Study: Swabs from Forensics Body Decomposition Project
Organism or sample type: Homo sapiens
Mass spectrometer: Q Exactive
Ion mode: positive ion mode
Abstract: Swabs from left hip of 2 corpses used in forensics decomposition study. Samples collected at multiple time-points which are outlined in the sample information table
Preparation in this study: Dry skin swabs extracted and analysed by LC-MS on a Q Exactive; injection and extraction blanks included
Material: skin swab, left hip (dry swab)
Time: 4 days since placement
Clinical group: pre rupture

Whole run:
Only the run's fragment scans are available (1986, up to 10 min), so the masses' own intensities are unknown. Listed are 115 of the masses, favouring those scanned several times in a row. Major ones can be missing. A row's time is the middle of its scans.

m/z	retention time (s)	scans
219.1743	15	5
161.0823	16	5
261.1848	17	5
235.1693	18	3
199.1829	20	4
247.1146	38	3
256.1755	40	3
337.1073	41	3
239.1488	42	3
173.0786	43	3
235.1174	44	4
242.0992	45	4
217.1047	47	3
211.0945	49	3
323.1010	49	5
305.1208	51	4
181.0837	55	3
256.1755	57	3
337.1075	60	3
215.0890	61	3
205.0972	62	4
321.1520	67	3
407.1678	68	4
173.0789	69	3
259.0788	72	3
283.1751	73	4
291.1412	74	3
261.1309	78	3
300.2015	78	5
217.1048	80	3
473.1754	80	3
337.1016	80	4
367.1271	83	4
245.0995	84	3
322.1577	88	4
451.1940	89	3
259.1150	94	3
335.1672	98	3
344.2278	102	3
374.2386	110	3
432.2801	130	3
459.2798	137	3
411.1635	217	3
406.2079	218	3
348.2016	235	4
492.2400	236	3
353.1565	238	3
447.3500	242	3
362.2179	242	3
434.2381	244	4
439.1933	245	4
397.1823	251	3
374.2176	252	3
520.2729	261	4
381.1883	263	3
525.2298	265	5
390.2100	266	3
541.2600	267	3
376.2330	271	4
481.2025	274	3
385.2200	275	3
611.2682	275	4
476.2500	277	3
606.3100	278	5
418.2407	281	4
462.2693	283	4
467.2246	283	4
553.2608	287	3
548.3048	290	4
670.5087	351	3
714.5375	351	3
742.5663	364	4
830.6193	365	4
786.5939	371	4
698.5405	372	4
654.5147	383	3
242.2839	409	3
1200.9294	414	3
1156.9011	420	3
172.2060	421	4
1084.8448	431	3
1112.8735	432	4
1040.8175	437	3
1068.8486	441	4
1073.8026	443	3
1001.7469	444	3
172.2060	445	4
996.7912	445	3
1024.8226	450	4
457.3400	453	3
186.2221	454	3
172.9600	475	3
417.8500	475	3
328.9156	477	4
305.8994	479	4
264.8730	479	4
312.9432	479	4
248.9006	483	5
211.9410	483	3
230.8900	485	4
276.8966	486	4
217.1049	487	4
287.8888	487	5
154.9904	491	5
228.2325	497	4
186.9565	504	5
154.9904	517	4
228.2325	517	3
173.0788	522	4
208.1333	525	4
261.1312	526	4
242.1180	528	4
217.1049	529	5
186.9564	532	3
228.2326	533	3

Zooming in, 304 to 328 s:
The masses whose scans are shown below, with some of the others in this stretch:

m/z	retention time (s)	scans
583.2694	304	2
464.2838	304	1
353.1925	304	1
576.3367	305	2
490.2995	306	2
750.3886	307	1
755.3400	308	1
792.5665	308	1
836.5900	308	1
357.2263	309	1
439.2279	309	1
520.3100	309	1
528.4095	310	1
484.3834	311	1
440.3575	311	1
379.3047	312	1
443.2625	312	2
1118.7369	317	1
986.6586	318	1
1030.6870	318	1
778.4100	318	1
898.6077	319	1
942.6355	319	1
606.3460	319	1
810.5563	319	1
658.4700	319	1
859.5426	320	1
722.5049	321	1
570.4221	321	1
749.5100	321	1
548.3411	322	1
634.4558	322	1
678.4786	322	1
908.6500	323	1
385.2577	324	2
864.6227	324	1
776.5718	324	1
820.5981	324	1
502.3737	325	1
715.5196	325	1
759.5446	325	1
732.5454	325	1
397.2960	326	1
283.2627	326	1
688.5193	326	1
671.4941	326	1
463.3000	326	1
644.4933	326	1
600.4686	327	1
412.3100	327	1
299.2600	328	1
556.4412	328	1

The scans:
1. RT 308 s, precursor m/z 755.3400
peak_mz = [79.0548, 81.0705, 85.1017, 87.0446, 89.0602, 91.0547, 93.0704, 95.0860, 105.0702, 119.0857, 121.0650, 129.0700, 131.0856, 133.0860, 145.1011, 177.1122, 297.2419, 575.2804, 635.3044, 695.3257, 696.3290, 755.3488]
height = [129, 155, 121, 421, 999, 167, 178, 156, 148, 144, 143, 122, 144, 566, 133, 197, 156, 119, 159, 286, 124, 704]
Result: Neutral losses: C6H12O6 to 575.2804. By mass alone: 145.1011 C11H13+, 131.0856 C10H11+, 129.0700 C10H9+, 121.0650 C8H9O+, 119.0857 C9H11+, 105.0702 C8H9+, 95.0860 C7H11+, 93.0704 C7H9+, 91.0547 C7H7+, 89.0602 C4H9O2+, 87.0446 C4H7O2+, 85.1017 C6H13+, 81.0705 C6H9+, 79.0548 C6H7+. Ranked ion formulas (unconfirmed): C44H51O11+ 0.11. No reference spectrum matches.

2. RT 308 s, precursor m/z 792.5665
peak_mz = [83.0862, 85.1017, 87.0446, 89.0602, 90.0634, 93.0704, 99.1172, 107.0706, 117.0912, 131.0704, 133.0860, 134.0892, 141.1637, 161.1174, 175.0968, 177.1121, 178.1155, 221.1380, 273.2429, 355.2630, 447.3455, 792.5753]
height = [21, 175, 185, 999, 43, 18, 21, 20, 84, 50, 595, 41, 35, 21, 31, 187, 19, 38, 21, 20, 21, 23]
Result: [M+NH4]+ of C38H78O15; a weak lead is CCCCCCCCCCOCCOCCOCCOCCOCCOCCOCCOCCOCCOCCOCCOCCOCCOCCO or something close to it. (p = 0.68).
Peak formulas, by exact mass:
- 85.1017: C6H13+
- 87.0446: C4H7O2+
- 89.0602: C4H9O2+
- 117.0912: C6H13O2+
- 131.0704: C6H11O3+
- 792.5753: C38H82NO15+ precursor

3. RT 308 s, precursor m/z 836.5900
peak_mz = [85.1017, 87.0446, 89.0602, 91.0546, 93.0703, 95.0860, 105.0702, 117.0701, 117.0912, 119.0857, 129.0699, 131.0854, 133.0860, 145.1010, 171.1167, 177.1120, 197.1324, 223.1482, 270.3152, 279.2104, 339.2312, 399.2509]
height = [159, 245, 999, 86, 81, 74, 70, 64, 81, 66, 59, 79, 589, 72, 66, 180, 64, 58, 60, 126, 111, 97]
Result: By mass alone: 171.1167 C13H15+, 145.1010 C11H13+, 131.0854 C10H11+, 129.0699 C10H9+, 119.0857 C9H11+, 117.0912 C6H13O2+, 117.0701 C9H9+, 105.0702 C8H9+, 95.0860 C7H11+, 93.0703 C7H9+, 91.0546 C7H7+, 89.0602 C4H9O2+, 87.0446 C4H7O2+, 85.1017 C6H13+. No formula scored well. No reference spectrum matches.

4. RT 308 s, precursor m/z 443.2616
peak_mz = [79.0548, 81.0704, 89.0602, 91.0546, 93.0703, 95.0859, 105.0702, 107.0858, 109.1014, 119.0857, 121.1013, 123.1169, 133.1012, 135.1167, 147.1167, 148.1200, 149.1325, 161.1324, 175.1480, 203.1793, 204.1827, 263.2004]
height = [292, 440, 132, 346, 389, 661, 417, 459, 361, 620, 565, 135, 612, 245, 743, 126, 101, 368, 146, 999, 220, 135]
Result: Best ion formula, uncertain: C23H39O8+. (p = 0.56).
Ranked candidates for C23H38O8 [M+H]+:
- Cochliobolin E, CC(=O)OCC1C2C(COC3OC(CO)C(O)C(O)C3O)=C(C)C1(C)CCC2C(C)C, p=11%
- not listed, p=89%
Peak formulas, by exact mass:
- 79.0548: C6H7+
- 81.0704: C6H9+
- 89.0602: C4H9O2+
- 91.0546: C7H7+
- 93.0703: C7H9+
- 95.0859: C7H11+
- 105.0702: C8H9+
- 107.0858: C8H11+
- 109.1014: C8H13+
- 119.0857: C9H11+
- 121.1013: C9H13+
- 123.1169: C9H15+
- 135.1167: C10H15+
- 147.1167: C11H15+
- 149.1325: C11H17+
- 161.1324: C12H17+
- 175.1480: C13H19+
- 203.1793: C15H23+
- 263.2004: C17H27O2+

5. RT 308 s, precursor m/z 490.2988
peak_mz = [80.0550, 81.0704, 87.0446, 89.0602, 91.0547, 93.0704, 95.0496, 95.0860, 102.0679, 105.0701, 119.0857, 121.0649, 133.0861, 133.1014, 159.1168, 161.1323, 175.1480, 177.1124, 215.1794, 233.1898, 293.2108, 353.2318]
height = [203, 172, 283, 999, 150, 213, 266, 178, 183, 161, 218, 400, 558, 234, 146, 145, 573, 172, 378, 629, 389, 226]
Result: C24H44NO9+; most likely C24H40O9 as [M+NH4]+. No structure assigned. A better scan would help confirm this. (p = 0.83).
Peak formulas, by exact mass:
- 81.0704: C6H9+
- 87.0446: C4H7O2+
- 89.0602: C4H9O2+
- 91.0547: C7H7+
- 93.0704: C7H9+
- 95.0496: C6H7O+
- 95.0860: C7H11+
- 105.0701: C8H9+
- 119.0857: C9H11+
- 121.0649: C8H9O+
- 159.1168: C12H15+
- 161.1323: C12H17+
- 175.1480: C13H19+
- 215.1794: C16H23+
- 233.1898: C16H25O+
- 293.2108: C18H29O3+
- 353.2318: C20H33O5+

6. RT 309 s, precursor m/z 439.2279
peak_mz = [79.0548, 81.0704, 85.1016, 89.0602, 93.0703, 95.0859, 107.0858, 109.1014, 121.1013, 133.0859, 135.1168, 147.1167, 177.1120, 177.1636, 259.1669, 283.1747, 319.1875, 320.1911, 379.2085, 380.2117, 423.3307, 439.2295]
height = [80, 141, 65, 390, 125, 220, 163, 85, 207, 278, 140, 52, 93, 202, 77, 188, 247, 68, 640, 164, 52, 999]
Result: C21H36NaO8+; most likely C21H36O8 as [M+Na]+. No structure assigned. A better scan would help confirm this. (p = 0.84).
Peak formulas, by exact mass:
- 79.0548: C6H7+
- 81.0704: C6H9+
- 85.1016: C6H13+
- 89.0602: C4H9O2+
- 93.0703: C7H9+
- 95.0859: C7H11+
- 107.0858: C8H11+
- 109.1014: C8H13+
- 121.1013: C9H13+
- 135.1168: C10H15+
- 147.1167: C11H15+
- 177.1636: C13H21+
- 259.1669: C15H24NaO2+
- 283.1747: C12H27O7+
- 319.1875: C17H28NaO4+
- 379.2085: C19H32NaO6+ (loss of C2H4O2)
- 439.2295: C21H36NaO8+ precursor

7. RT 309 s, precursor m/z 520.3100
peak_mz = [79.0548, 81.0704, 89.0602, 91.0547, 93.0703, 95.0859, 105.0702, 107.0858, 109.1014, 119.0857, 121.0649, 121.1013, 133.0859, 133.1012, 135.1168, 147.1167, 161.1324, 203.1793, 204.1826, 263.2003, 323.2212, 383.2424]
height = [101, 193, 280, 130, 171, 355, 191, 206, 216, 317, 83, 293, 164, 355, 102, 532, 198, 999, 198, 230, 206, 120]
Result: By mass alone: 161.1324 C12H17+, 147.1167 C11H15+, 135.1168 C10H15+, 121.1013 C9H13+, 119.0857 C9H11+, 109.1014 C8H13+, 107.0858 C8H11+, 105.0702 C8H9+, 95.0859 C7H11+, 93.0703 C7H9+, 91.0547 C7H7+, 89.0602 C4H9O2+, 81.0704 C6H9+, 79.0548 C6H7+. Ranked ion formulas (unconfirmed): C25H46NO10+ 0.16. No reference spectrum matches. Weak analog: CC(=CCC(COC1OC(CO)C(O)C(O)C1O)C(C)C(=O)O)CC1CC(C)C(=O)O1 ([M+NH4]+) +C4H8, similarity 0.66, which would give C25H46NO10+.

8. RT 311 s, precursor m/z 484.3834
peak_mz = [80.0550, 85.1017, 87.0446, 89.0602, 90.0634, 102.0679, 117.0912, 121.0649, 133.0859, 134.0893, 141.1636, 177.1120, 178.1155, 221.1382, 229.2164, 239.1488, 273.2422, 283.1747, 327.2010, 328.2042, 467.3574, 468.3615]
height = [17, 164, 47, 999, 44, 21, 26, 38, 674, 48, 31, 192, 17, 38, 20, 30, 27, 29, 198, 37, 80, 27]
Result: [M+NH4]+ of C24H50O8; a weak lead is CCCCCCCCCCOCCOCCOCCOCCOCCOCCOCCO or something close to it. (p = 0.65). Likely class: Organooxygen compounds.
Peak formulas, by exact mass:
- 85.1017: C6H13+
- 87.0446: C4H7O2+
- 89.0602: C4H9O2+
- 327.2010: C14H31O8+
- 467.3574: C24H51O8+ (loss of NH3)

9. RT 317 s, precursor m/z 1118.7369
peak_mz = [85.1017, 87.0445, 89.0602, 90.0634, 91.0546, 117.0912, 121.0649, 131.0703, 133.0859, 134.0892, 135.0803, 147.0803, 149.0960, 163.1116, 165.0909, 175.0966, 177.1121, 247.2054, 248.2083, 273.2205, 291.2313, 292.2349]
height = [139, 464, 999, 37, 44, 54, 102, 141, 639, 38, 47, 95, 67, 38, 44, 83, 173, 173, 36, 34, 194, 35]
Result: By mass alone: 117.0912 C6H13O2+, 89.0602 C4H9O2+, 87.0445 C4H7O2+, 85.1017 C6H13+. No formula scored well. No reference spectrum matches.

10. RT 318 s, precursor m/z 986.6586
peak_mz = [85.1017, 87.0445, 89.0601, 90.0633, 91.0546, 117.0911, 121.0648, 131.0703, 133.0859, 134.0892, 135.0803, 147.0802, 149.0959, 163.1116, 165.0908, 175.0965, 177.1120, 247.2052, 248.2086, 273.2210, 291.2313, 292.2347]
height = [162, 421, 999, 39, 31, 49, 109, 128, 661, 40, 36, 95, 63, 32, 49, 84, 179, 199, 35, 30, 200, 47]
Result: Tentatively CCCCCCCCCc1ccc(OCCOCCOCCOCCOCCOCCOCCOCCOCCOCCOCCOCCOCCOCCOCCOCCOCCO)cc1 (C49H92O18, [M+NH4]+). (p = 0.60).
Ranked candidates for C49H92O18 [M+NH4]+:
- CCCCCCCCCc1ccc(OCCOCCOCCOCCOCCOCCOCCOCCOCCOCCOCCOCCOCCOCCOCCOCCOCCO)cc1, p=60%
- not listed, p=40%
Peak formulas, by exact mass:
- 85.1017: C6H13+
- 87.0445: C4H7O2+
- 89.0601: C4H9O2+
- 117.0911: C6H13O2+
- 121.0648: C8H9O+
- 131.0703: C6H11O3+
- 147.0802: C10H11O+
- 149.0959: C10H13O+
- 165.0908: C10H13O2+
- 175.0965: C8H15O4+
- 247.2052: C17H27O+
- 291.2313: C19H31O2+

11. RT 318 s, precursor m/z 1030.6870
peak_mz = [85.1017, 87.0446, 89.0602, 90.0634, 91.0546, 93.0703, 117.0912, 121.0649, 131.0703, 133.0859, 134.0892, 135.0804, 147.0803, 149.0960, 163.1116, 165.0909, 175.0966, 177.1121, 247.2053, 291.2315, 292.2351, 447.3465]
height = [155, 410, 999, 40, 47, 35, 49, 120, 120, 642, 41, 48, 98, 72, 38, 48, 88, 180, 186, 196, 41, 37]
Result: Likely CCCCCCCCCc1ccc(OCCOCCOCCOCCOCCOCCOCCOCCOCCOCCOCCOCCOCCOCCOCCOCCOCCOCCO)cc1 (C51H96O19, [M+NH4]+). (p = 0.74).
Ranked candidates for C51H96O19 [M+NH4]+:
- CCCCCCCCCc1ccc(OCCOCCOCCOCCOCCOCCOCCOCCOCCOCCOCCOCCOCCOCCOCCOCCOCCOCCO)cc1, p=74%
- not listed, p=26%
Peak formulas, by exact mass:
- 85.1017: C6H13+ (piece *CCCCCC)
- 87.0446: C4H7O2+
- 89.0602: C4H9O2+ (piece *CCOCCO)
- 91.0546: C7H7+ benzyl/tropylium
- 117.0912: C6H13O2+
- 121.0649: C8H9O+
- 131.0703: C6H11O3+
- 135.0804: C9H11O+
- 147.0803: C10H11O+
- 149.0960: C10H13O+
- 165.0909: C10H13O2+
- 175.0966: C8H15O4+
- 247.2053: C17H27O+ (piece *CCOc1ccc(CCCCCCCCC)cc1)
- 291.2315: C19H31O2+ (piece *CCOCCOc1ccc(CCCCCCCCC)cc1)

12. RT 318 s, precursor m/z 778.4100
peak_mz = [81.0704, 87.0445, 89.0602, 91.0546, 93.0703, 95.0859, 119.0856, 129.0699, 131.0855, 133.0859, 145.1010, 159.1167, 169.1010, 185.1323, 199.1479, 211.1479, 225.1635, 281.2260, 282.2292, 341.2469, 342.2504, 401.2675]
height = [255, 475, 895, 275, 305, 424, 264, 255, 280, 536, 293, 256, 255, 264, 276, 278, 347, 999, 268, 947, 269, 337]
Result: By mass alone: 169.1010 C13H13+, 159.1167 C12H15+, 145.1010 C11H13+, 131.0855 C10H11+, 129.0699 C10H9+, 119.0856 C9H11+, 95.0859 C7H11+, 93.0703 C7H9+, 91.0546 C7H7+, 89.0602 C4H9O2+, 87.0445 C4H7O2+, 81.0704 C6H9+. No formula scored well. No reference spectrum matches.

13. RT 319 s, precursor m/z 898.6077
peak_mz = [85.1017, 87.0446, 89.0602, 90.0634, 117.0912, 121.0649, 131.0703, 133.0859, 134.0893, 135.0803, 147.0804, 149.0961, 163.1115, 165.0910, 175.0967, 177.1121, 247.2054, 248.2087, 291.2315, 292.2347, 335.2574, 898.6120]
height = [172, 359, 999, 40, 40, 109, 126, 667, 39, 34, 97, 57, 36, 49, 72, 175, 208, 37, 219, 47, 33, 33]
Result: [M+NH4]+ of C45H84O16; a weak lead is CCCCCCCCCc1ccc(OCCOCCOCCOCCOCCOCCOCCOCCOCCOCCOCCOCCOCCOCCOCCO)cc1 or something close to it. (p = 0.52).
Ranked candidates for C45H84O16 [M+NH4]+:
- CCCCCCCCCc1ccc(OCCOCCOCCOCCOCCOCCOCCOCCOCCOCCOCCOCCOCCOCCOCCO)cc1, p=39%
- CCC(C)CCC(CC)c1ccc(OCCOCCOCCOCCOCCOCCOCCOCCOCCOCCOCCOCCOCCOCCOCCO)cc1, p=4%
- not listed, p=57%
Peak formulas, by exact mass:
- 85.1017: C6H13+
- 87.0446: C4H7O2+
- 89.0602: C4H9O2+
- 117.0912: C6H13O2+
- 121.0649: C8H9O+
- 131.0703: C6H11O3+
- 147.0804: C10H11O+
- 149.0961: C10H13O+
- 165.0910: C10H13O2+
- 175.0967: C8H15O4+
- 247.2054: C17H27O+
- 291.2315: C19H31O2+
- 898.6120: C45H88NO16+ precursor

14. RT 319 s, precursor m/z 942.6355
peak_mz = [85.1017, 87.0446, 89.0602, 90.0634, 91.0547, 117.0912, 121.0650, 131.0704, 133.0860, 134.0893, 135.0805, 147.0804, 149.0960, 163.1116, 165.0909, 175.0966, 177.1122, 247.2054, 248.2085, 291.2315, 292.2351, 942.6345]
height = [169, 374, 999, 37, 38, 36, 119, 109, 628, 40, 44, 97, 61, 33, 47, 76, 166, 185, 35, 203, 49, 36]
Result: [M+NH4]+ of C47H88O17; a weak lead is CCCCCCCCCc1ccc(OCCOCCOCCOCCOCCOCCOCCOCCOCCOCCOCCOCCOCCOCCOCCOCCO)cc1 or something close to it. (p = 0.51).
Ranked candidates for C47H88O17 [M+NH4]+:
- CCCCCCCCCc1ccc(OCCOCCOCCOCCOCCOCCOCCOCCOCCOCCOCCOCCOCCOCCOCCOCCO)cc1, p=22%
- not listed, p=78%
Peak formulas, by exact mass:
- 85.1017: C6H13+
- 87.0446: C4H7O2+
- 89.0602: C4H9O2+
- 121.0650: C8H9O+
- 131.0704: C6H11O3+
- 135.0805: C9H11O+
- 147.0804: C10H11O+
- 149.0960: C10H13O+
- 165.0909: C10H13O2+
- 175.0966: C8H15O4+
- 247.2054: C17H27O+
- 291.2315: C19H31O2+
- 942.6345: C47H92NO17+ precursor

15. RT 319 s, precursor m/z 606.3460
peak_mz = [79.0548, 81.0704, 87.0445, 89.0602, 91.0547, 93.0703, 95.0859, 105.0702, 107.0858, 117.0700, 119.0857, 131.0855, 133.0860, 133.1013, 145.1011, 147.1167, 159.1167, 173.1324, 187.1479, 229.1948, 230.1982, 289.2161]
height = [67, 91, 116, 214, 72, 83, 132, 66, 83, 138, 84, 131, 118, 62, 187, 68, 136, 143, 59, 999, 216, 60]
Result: By mass alone: 173.1324 C13H17+, 159.1167 C12H15+, 147.1167 C11H15+, 145.1011 C11H13+, 131.0855 C10H11+, 119.0857 C9H11+, 117.0700 C9H9+, 107.0858 C8H11+, 105.0702 C8H9+, 95.0859 C7H11+, 93.0703 C7H9+, 91.0547 C7H7+, 89.0602 C4H9O2+, 87.0445 C4H7O2+, 81.0704 C6H9+, 79.0548 C6H7+. Ranked ion formulas (unconfirmed): C29H52NO12+ 0.10. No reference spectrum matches.

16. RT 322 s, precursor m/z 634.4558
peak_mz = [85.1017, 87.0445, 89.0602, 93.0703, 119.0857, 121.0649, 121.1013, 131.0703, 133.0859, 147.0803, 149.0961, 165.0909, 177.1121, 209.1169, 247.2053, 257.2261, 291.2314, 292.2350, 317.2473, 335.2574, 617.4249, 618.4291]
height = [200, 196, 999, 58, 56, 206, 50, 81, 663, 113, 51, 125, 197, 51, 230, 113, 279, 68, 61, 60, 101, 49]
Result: Tentative: Nonoxynol-9 (C33H60O10, [M+NH4]+), c1cc(CCCCCCCCC)ccc1OCCOCCOCCOCCOCCOCCOCCOCCOCCO, or a close isomer.
Peak formulas, by exact mass:
- 85.1017: C6H13+
- 87.0445: C4H7O2+
- 89.0602: C4H9O2+
- 93.0703: C7H9+
- 119.0857: C9H11+
- 121.0649: C8H9O+
- 131.0703: C6H11O3+
- 147.0803: C10H11O+
- 149.0961: C10H13O+
- 165.0909: C10H13O2+
- 209.1169: C12H17O3+
- 247.2053: C17H27O+
- 291.2314: C19H31O2+
- 335.2574: C21H35O3+
- 617.4249: C33H61O10+ (loss of NH3)

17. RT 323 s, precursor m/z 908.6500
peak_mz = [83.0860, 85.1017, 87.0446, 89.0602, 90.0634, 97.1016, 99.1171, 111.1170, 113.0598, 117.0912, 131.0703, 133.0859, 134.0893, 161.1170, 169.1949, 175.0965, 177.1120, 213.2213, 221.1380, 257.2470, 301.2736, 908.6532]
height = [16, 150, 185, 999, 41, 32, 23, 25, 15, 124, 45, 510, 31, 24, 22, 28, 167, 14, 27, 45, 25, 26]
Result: C44H94NO17+; most likely C44H90O17 as [M+NH4]+. No structure assigned. (p = 0.96). Likely class: Organooxygen compounds.
Peak formulas, by exact mass:
- 85.1017: C6H13+
- 87.0446: C4H7O2+
- 89.0602: C4H9O2+
- 117.0912: C6H13O2+
- 131.0703: C6H11O3+
- 257.2470: C16H33O2+
- 908.6532: C44H94NO17+ precursor

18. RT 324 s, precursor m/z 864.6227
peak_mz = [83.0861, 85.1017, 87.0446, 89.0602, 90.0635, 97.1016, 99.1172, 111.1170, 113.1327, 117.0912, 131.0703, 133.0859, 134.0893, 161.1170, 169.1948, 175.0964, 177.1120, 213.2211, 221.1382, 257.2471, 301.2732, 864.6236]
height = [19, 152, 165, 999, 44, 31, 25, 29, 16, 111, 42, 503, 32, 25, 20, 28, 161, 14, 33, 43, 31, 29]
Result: C42H90NO16+; most likely C42H86O16 as [M+NH4]+. No structure assigned. (p = 0.92).
Peak formulas, by exact mass:
- 85.1017: C6H13+
- 87.0446: C4H7O2+
- 89.0602: C4H9O2+
- 117.0912: C6H13O2+
- 131.0703: C6H11O3+
- 257.2471: C16H33O2+
- 864.6236: C42H90NO16+ precursor

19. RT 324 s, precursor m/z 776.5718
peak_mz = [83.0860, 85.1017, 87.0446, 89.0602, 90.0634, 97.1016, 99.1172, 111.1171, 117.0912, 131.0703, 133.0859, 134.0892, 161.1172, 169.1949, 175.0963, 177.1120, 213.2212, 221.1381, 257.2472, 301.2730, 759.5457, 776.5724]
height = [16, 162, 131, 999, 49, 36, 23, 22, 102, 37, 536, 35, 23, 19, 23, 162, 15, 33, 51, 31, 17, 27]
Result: C38H82NO14+; most likely C38H78O14 as [M+NH4]+. No structure assigned. (p = 0.91).
Peak formulas, by exact mass:
- 85.1017: C6H13+
- 87.0446: C4H7O2+
- 89.0602: C4H9O2+
- 117.0912: C6H13O2+
- 257.2472: C16H33O2+
- 776.5724: C38H82NO14+ precursor

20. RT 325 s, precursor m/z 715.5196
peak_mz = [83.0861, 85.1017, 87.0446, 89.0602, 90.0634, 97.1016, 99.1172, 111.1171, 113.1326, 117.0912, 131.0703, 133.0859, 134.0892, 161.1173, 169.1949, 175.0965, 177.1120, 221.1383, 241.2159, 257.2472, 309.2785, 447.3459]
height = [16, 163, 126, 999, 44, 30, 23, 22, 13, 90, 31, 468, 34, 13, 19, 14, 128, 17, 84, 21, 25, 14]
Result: Ion formula C36H75O13+; adduct and structure open. (p = 0.98). Likely class: Organooxygen compounds.
Peak formulas, by exact mass:
- 85.1017: C6H13+
- 87.0446: C4H7O2+
- 89.0602: C4H9O2+
- 117.0912: C6H13O2+
- 241.2159: C15H29O2+

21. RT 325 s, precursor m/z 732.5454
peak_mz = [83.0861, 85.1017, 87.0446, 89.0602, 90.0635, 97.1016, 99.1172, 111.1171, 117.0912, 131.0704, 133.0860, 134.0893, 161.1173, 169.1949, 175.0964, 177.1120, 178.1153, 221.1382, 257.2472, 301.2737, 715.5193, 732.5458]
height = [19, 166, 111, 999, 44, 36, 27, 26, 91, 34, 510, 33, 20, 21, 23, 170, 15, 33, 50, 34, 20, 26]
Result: [M+NH4]+ of C36H74O13; a weak lead is CCCCCCCCCCCCOCCOCCOCCOCCOCCOCCOCCOCCOCCOCCOCCOCCO or something close to it. (p = 0.55).
Peak formulas, by exact mass:
- 85.1017: C6H13+
- 87.0446: C4H7O2+
- 89.0602: C4H9O2+
- 117.0912: C6H13O2+
- 257.2472: C16H33O2+
- 732.5458: C36H78NO13+ precursor

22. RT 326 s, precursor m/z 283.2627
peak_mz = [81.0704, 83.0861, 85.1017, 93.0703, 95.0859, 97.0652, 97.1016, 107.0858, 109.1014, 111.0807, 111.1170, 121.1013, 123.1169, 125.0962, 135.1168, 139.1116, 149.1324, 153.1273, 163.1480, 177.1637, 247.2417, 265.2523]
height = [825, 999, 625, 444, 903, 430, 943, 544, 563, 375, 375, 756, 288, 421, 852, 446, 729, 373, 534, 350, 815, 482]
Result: Ion formula C18H35O2+; adduct and structure open. (p = 1.00).
Peak formulas, by exact mass:
- 81.0704: C6H9+
- 83.0861: C6H11+
- 85.1017: C6H13+
- 93.0703: C7H9+
- 95.0859: C7H11+
- 97.0652: C6H9O+
- 97.1016: C7H13+
- 107.0858: C8H11+
- 109.1014: C8H13+
- 111.0807: C7H11O+
- 111.1170: C8H15+
- 121.1013: C9H13+
- 123.1169: C9H15+
- 125.0962: C8H13O+
- 135.1168: C10H15+
- 139.1116: C9H15O+
- 149.1324: C11H17+
- 153.1273: C10H17O+
- 247.2417: C18H31+ (loss of 2 H2O)
- 265.2523: C18H33O+ (loss of H2O)

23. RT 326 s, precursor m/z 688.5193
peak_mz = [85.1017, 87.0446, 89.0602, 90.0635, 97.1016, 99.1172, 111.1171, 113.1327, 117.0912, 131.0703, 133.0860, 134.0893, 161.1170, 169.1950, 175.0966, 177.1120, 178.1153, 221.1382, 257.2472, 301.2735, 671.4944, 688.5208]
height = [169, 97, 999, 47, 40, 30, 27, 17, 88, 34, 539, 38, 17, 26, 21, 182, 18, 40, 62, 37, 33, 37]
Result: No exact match. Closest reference: Polidocanol, CCCCCCCCCCCCOCCOCCOCCOCCOCCOCCOCCOCCOCCO ([M+NH4]+ 600.4681), shifted by +88.0524 (+C4H8O2). 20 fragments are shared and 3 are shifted. So [M+NH4]+ of C34H70O12. The formula is firmer than the structure.
Peak formulas, by exact mass:
- 85.1017: C6H13+
- 87.0446: C4H7O2+
- 89.0602: C4H9O2+
- 97.1016: C7H13+
- 99.1172: C7H15+
- 111.1171: C8H15+
- 113.1327: C8H17+
- 117.0912: C6H13O2+
- 131.0703: C6H11O3+
- 161.1170: C8H17O3+
- 169.1950: C12H25+
- 175.0966: C8H15O4+
- 221.1382: C10H21O5+
- 257.2472: C16H33O2+
- 301.2735: C18H37O3+
- 671.4944: C34H71O12+ (loss of NH3)
- 688.5208: C34H74NO12+ precursor

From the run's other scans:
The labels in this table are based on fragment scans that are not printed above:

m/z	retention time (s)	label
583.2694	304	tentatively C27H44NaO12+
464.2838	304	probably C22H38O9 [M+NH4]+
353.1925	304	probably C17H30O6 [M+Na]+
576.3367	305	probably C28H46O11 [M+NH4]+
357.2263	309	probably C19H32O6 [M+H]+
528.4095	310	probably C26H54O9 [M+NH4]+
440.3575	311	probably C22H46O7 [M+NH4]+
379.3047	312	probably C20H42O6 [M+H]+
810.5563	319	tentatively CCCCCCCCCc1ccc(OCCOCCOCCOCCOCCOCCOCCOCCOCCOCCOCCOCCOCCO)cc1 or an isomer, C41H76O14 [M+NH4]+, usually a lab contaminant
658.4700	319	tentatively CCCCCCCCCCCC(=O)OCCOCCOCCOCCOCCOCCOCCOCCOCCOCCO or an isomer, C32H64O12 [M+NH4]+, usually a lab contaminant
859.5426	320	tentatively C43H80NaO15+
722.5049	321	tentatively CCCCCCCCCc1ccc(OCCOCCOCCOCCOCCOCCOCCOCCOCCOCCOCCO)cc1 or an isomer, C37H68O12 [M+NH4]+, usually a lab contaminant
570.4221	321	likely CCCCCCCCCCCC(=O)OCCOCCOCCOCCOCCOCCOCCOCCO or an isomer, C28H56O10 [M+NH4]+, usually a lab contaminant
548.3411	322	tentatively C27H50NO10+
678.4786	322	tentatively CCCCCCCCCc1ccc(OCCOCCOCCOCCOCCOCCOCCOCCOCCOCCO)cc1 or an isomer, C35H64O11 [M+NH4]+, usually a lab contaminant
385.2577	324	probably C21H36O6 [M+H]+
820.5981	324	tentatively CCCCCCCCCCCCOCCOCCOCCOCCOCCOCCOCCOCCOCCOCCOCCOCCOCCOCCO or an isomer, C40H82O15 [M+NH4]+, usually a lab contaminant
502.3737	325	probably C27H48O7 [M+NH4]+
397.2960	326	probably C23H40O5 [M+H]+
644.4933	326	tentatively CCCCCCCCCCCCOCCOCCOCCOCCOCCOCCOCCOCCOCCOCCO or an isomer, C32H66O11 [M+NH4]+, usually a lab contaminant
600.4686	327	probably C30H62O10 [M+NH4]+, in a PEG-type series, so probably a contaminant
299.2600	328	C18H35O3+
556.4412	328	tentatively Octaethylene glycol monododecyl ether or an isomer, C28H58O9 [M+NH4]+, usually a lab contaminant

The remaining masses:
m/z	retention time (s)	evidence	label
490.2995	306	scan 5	probably C24H40O9 [M+NH4]+
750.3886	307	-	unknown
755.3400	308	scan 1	unknown
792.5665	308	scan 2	tentatively CCCCCCCCCCOCCOCCOCCOCCOCCOCCOCCOCCOCCOCCOCCOCCOCCOCCO or an isomer, C38H78O15 [M+NH4]+, usually a lab contaminant
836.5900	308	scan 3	unknown
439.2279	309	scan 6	probably C21H36O8 [M+Na]+
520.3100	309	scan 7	unknown
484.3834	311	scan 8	tentatively CCCCCCCCCCOCCOCCOCCOCCOCCOCCOCCO or an isomer, C24H50O8 [M+NH4]+, usually a lab contaminant
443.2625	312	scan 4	tentatively C23H39O8+
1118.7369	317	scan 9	unknown
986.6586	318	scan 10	tentatively CCCCCCCCCc1ccc(OCCOCCOCCOCCOCCOCCOCCOCCOCCOCCOCCOCCOCCOCCOCCOCCOCCO)cc1, C49H92O18 [M+NH4]+, usually a lab contaminant
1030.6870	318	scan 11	likely CCCCCCCCCc1ccc(OCCOCCOCCOCCOCCOCCOCCOCCOCCOCCOCCOCCOCCOCCOCCOCCOCCOCCO)cc1, C51H96O19 [M+NH4]+, usually a lab contaminant
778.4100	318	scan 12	unknown
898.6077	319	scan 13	tentatively CCCCCCCCCc1ccc(OCCOCCOCCOCCOCCOCCOCCOCCOCCOCCOCCOCCOCCOCCOCCO)cc1 or an isomer, C45H84O16 [M+NH4]+, usually a lab contaminant
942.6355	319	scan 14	tentatively CCCCCCCCCc1ccc(OCCOCCOCCOCCOCCOCCOCCOCCOCCOCCOCCOCCOCCOCCOCCOCCO)cc1 or an isomer, C47H88O17 [M+NH4]+, usually a lab contaminant
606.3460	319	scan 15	unknown
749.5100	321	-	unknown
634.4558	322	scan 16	tentatively Nonoxynol-9 or an isomer, C33H60O10 [M+NH4]+, usually a lab contaminant
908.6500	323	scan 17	probably C44H90O17 [M+NH4]+, in a PEG-type series, so probably a contaminant
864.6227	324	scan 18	probably C42H86O16 [M+NH4]+, in a PEG-type series, so probably a contaminant
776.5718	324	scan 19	probably C38H78O14 [M+NH4]+, in a PEG-type series, so probably a contaminant
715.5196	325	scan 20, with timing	probably [M+H]+ of the molecule that gives 732.5454 (C36H74O13), usually a lab contaminant
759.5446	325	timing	probably [M+H]+ of the molecule that gives 776.5718 (C38H78O14), in a PEG-type series, so probably a contaminant
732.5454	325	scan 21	tentatively CCCCCCCCCCCCOCCOCCOCCOCCOCCOCCOCCOCCOCCOCCOCCOCCO or an isomer, C36H74O13 [M+NH4]+, usually a lab contaminant
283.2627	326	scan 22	C18H35O2+
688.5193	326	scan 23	probably C34H70O12 [M+NH4]+, in a PEG-type series, so probably a contaminant
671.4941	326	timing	probably [M+H]+ of the molecule that gives 688.5193 (C34H70O12), in a PEG-type series, so probably a contaminant
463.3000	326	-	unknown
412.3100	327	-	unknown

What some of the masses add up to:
- At 324 s, 2 masses probably come from one molecule, C38H78O14, in a PEG-type series, so probably a contaminant: 776.5718 [M+NH4]+ and 759.5446 [M+H]+.
- At 325 s, 2 masses probably come from one molecule, tentatively CCCCCCCCCCCCOCCOCCOCCOCCOCCOCCOCCOCCOCCOCCOCCOCCO or an isomer (C36H74O13), usually a lab contaminant: 732.5454 [M+NH4]+ and 715.5196 [M+H]+.
- At 326 s, 2 masses probably come from one molecule, C34H70O12, in a PEG-type series, so probably a contaminant: 688.5193 [M+NH4]+ and 671.4941 [M+H]+.